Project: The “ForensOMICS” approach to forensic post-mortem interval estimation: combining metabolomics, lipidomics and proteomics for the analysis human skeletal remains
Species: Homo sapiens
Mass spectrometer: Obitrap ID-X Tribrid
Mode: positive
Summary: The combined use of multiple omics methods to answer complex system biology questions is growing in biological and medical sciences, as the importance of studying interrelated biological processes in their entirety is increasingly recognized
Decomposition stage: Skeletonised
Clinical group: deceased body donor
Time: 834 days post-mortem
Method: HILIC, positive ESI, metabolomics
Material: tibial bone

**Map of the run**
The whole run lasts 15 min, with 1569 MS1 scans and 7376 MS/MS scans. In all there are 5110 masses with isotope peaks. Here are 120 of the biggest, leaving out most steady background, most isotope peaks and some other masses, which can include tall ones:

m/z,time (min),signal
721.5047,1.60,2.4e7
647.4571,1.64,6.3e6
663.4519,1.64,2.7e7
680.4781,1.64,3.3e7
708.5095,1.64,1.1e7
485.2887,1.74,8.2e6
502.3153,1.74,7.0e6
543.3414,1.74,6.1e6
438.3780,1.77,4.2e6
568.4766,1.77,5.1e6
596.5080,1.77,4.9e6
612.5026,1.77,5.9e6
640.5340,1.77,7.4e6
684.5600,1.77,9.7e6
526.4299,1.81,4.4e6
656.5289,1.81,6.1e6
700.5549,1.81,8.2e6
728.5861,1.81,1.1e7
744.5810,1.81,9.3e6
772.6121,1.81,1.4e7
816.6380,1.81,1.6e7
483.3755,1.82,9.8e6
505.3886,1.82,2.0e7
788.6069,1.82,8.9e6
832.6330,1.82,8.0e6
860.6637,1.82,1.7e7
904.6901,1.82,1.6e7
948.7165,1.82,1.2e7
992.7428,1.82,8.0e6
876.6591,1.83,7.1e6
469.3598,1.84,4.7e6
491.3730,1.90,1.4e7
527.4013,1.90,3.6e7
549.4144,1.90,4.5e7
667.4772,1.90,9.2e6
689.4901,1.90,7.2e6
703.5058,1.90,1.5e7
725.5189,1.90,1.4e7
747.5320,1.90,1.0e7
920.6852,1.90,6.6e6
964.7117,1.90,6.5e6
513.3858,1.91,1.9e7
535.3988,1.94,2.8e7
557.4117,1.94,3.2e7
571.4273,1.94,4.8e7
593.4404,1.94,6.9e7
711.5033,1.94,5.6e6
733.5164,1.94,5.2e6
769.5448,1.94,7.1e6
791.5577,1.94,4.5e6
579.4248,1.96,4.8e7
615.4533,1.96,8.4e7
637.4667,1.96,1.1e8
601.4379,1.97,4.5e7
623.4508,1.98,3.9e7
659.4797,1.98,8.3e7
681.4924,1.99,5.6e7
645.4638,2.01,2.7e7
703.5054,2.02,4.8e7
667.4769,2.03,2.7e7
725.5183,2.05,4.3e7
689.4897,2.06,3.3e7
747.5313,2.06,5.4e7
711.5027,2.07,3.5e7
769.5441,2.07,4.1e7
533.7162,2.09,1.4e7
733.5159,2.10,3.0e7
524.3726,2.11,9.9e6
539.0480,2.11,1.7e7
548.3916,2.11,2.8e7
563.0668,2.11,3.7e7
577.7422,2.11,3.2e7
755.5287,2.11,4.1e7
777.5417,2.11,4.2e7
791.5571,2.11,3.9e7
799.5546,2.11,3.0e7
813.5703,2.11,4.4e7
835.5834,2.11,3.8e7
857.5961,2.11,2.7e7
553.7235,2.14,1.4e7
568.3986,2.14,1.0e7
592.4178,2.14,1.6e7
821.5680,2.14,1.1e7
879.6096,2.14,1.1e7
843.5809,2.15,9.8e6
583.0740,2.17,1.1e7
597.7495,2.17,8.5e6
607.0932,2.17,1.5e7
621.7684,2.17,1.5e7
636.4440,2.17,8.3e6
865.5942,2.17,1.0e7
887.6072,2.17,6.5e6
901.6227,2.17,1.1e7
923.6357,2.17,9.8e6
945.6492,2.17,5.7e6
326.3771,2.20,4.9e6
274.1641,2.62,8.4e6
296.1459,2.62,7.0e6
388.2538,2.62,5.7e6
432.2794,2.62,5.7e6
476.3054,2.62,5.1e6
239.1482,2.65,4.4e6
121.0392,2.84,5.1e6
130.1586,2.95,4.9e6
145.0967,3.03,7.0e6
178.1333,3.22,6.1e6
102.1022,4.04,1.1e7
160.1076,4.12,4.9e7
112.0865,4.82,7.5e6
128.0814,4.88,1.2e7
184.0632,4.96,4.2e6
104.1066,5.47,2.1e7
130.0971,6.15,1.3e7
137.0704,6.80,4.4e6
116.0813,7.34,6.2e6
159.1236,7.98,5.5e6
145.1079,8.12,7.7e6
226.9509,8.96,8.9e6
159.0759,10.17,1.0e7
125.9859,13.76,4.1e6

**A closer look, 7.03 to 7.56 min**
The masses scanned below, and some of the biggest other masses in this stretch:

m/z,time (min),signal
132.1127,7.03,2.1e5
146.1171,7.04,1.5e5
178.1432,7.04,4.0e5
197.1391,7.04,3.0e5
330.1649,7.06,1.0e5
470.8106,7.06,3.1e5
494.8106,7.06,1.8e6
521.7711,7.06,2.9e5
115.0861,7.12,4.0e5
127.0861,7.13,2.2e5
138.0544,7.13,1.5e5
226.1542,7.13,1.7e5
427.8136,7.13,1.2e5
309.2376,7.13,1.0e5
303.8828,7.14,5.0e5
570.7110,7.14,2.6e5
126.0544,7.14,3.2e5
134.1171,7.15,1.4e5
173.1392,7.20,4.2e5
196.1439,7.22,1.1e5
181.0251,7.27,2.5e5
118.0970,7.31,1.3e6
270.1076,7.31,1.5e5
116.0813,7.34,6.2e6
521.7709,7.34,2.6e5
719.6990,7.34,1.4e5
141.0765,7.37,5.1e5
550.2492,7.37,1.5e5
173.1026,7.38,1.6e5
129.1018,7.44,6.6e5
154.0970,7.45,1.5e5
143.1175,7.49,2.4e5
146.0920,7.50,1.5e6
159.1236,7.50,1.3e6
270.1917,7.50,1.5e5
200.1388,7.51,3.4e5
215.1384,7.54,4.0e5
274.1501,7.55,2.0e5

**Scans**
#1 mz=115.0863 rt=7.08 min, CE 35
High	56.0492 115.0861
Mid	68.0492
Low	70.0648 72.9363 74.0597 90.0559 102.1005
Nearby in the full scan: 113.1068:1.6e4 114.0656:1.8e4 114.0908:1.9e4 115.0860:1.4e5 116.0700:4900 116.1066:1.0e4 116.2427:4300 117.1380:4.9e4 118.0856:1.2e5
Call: C5H11N2O+; most likely C5H10N2O as [M+H]+. No structure assigned.
Peaks:
56.0492: C3H6N+
68.0492: C4H6N+
70.0648: C4H8N+
74.0597: C3H8NO+
115.0861: C5H11N2O+ precursor

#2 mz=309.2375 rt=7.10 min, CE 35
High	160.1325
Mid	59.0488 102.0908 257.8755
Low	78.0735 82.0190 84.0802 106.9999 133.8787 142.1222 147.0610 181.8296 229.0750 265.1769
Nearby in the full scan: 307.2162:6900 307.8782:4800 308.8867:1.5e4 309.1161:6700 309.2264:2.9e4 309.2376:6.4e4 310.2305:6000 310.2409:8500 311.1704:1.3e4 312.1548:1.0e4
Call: C14H33N2O5+; most likely C14H32N2O5 as [M+H]+. No structure assigned. Likely class: Organonitrogen compounds.
Peaks:
59.0488: C3H7O+
84.0802: C5H10N+
102.0908: C5H12NO+
142.1222: C8H16NO+
160.1325: C8H18NO2+
Candidates for C14H32N2O5 [M+H]+, with the chance of each:
CC(O)CN(CC[N+]([O-])(CC(C)O)CC(C)O)CC(C)O (in silico), p=0.12
CC(O)CN(CCN(CC(C)O)CC(O)CO)CC(C)O (in silico), p=0.06
other, p=0.82

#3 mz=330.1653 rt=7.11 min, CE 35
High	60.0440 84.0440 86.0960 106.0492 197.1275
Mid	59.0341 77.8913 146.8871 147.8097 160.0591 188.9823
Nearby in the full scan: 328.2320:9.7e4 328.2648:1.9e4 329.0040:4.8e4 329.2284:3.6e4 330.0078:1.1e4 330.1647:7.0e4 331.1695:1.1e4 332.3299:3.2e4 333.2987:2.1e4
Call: The ion is C14H24N3O6+.
Peaks:
60.0440: C2H6NO+
84.0440: C4H6NO+
86.0960: C5H12N+
106.0492: C3H8NO3+
160.0591: C6H10NO4+
197.1275: C10H17N2O2+

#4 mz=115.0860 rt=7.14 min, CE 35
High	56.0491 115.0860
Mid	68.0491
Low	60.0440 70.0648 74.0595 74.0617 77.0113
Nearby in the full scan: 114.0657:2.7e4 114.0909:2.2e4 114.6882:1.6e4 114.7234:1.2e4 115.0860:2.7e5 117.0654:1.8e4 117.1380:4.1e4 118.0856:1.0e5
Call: C5H11N2O+; most likely C5H10N2O as [M+H]+. No structure assigned.
Peaks:
56.0491: C3H6N+
60.0440: C2H6NO+
68.0491: C4H6N+
70.0648: C4H8N+
74.0595: C3H8NO+
115.0860: C5H11N2O+ precursor

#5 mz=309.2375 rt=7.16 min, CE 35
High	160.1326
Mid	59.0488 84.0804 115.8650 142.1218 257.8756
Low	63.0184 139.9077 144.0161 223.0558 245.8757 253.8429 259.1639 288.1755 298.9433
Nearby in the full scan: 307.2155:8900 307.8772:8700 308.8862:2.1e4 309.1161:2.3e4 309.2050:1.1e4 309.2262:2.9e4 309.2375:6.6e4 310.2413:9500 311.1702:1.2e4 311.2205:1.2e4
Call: C14H33N2O5+; most likely C14H32N2O5 as [M+H]+. No structure assigned. Likely class: Organonitrogen compounds.
Peaks:
59.0488: C3H7O+
84.0804: C5H10N+
142.1218: C8H16NO+
160.1326: C8H18NO2+
Candidates for C14H32N2O5 [M+H]+, with the chance of each:
CC(O)CN(CC[N+]([O-])(CC(C)O)CC(C)O)CC(C)O (in silico), p=0.12
CC(O)CN(CCN(CC(C)O)CC(O)CO)CC(C)O (in silico), p=0.06
other, p=0.82

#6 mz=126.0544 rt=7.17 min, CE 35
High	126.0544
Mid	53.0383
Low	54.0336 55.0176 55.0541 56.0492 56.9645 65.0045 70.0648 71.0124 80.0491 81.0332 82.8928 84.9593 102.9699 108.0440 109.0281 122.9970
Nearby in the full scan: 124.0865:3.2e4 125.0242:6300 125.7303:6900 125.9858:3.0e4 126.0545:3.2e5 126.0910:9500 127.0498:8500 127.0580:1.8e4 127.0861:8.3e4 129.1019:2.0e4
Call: C6H8NO2+; most likely C6H7NO2 as [M+H]+. No structure assigned.
Peaks:
53.0383: C4H5+
54.0336: C3H4N+
55.0176: C3H3O+
55.0541: C4H7+
56.0492: C3H6N+
70.0648: C4H8N+
71.0124: C3H3O2+
80.0491: C5H6N+
81.0332: C5H5O+
108.0440: C6H6NO+
109.0281: C6H5O2+
126.0544: C6H8NO2+ precursor
Candidates for C6H7NO2 [M+H]+, with the chance of each:
2-methyl-4H-1,4-oxazepin-5-one, CC1=CNC(=O)C=CO1, p=0.05
5-hydroxy-2-methyl-3H-pyridin-4-one, CC1=NC=C(O)C(=O)C1, p=0.04
5-hydroxy-6-methyl-3H-pyridin-4-one, CC1=C(O)C(=O)CC=N1, p=0.03
other, p=0.88

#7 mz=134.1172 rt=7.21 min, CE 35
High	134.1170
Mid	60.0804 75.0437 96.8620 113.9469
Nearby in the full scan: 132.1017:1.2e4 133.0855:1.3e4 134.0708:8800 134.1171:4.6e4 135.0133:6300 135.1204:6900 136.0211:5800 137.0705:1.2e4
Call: The ion is C6H16NO2+.
Peaks:
60.0804: C3H10N+
75.0437: C3H7O2+
134.1170: C6H16NO2+ precursor
Candidates, with the chance of each:
2-hydroperoxypropyl(trimethyl)azanium, CC(C[N+](C)(C)C)OO as [M]+, p=0.28
2,3-dihydroxypropyl(trimethyl)azanium, C[N+](C)(C)CC(O)CO as [M]+, p=0.03
1-hydroxy-2-(trimethylazaniumyl)propan-1-olate, CC(C([O-])O)[N+](C)(C)C as [M+H]+, p=0.03
other, p=0.66

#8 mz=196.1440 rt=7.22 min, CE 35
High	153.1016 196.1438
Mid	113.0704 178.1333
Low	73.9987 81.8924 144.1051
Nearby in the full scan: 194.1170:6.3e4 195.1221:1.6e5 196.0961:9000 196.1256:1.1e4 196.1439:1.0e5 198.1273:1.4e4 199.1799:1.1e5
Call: C10H18N3O+; most likely C10H17N3O as [M+H]+. No structure assigned.
Peaks:
113.0704: C5H9N2O+
153.1016: C8H13N2O+
178.1333: C10H16N3+
196.1438: C10H18N3O+ precursor

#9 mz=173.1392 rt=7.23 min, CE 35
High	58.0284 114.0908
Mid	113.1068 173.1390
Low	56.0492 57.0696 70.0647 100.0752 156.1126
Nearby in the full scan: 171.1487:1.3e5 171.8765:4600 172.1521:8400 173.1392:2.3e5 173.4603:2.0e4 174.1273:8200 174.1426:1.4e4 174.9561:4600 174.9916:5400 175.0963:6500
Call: C7H17N4O+; most likely C7H16N4O as [M+H]+. No structure assigned. Likely class: Carboxylic acids and derivatives.
Peaks:
58.0284: C2H4NO+
100.0752: C5H10NO+
113.1068: C6H13N2+
114.0908: C6H12NO+
173.1390: C7H17N4O+ precursor
Candidates for C7H16N4O [M+H]+, with the chance of each:
5-(diaminomethylideneamino)-N-methylpentanamide, CNC(=O)CCCCN=C(N)N, p=0.43
other, p=0.57

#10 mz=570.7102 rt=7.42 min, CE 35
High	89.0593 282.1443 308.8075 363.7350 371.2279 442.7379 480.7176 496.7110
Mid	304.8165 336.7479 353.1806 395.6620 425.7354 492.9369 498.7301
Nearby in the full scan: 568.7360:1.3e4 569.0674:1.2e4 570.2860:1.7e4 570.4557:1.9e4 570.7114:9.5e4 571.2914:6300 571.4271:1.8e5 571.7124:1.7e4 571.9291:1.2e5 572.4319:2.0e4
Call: Likely inorganic or metal-containing ion.

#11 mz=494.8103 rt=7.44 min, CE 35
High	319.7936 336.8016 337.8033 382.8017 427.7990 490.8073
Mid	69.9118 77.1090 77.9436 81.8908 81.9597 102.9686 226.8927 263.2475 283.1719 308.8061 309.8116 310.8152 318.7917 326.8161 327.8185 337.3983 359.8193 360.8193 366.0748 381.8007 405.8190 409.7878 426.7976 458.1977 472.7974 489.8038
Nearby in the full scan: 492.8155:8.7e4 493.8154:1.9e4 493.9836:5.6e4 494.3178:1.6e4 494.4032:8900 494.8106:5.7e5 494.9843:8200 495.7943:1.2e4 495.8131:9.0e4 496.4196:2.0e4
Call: Likely inorganic or metal-containing ion.

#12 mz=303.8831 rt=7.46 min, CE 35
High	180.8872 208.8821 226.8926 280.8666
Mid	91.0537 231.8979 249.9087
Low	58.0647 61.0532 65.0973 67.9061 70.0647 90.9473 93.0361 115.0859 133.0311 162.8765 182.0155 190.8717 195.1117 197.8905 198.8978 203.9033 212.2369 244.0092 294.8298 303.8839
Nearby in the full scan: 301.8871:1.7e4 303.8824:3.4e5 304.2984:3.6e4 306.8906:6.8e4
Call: Likely inorganic or metal-containing ion.

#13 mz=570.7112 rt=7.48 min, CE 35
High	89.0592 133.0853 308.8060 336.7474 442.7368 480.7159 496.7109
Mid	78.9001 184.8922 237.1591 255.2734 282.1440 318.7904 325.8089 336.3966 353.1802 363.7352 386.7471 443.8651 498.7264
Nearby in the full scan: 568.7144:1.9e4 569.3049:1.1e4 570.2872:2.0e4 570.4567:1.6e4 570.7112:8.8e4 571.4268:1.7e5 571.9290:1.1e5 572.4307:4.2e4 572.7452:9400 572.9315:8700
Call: Likely inorganic or metal-containing ion.

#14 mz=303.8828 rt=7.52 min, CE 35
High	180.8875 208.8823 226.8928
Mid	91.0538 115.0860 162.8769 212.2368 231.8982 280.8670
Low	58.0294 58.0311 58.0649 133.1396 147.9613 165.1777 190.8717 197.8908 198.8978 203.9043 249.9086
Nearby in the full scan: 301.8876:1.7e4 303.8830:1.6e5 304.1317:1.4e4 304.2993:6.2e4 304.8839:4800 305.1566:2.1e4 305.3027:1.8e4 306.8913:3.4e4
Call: Likely inorganic or metal-containing ion.

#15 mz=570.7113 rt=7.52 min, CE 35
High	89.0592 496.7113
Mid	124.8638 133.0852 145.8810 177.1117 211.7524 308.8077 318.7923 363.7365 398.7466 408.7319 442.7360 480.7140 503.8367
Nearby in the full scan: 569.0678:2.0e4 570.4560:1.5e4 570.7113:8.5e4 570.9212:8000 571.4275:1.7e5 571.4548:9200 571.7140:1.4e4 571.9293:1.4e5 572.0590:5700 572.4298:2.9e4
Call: Likely inorganic or metal-containing ion.

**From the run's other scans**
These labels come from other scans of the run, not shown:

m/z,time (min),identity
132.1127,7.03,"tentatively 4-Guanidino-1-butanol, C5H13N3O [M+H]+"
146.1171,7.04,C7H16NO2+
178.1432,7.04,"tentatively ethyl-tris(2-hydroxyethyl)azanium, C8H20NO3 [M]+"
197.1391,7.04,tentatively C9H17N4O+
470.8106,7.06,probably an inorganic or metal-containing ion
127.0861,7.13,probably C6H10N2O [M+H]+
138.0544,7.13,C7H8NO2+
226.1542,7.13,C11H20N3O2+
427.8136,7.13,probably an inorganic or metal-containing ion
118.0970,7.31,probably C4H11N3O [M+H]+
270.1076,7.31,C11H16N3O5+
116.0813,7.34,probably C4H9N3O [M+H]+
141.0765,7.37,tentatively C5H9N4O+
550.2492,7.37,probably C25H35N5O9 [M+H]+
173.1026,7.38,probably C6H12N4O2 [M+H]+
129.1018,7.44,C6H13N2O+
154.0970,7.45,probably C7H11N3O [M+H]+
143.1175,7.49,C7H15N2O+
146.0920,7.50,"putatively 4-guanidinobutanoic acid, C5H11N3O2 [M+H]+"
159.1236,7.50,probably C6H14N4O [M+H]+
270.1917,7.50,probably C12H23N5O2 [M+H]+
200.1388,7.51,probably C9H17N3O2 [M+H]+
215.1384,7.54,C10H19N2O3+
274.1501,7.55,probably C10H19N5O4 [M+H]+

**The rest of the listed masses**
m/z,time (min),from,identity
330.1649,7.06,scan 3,C14H24N3O6+
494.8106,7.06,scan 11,probably an inorganic or metal-containing ion
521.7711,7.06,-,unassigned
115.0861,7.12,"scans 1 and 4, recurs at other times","probably C5H10N2O [M+H]+ (perhaps background, or a peak's tail)"
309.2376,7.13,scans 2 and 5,probably C14H32N2O5 [M+H]+
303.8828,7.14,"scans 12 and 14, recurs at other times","probably an inorganic or metal-containing ion (perhaps background, or a peak's tail)"
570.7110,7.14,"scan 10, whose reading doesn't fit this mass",unassigned
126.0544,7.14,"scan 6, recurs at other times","probably C6H7NO2 [M+H]+ (perhaps background, or a peak's tail)"
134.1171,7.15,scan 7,C6H16NO2+
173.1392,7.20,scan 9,probably C7H16N4O [M+H]+
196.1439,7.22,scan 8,probably C10H17N3O [M+H]+
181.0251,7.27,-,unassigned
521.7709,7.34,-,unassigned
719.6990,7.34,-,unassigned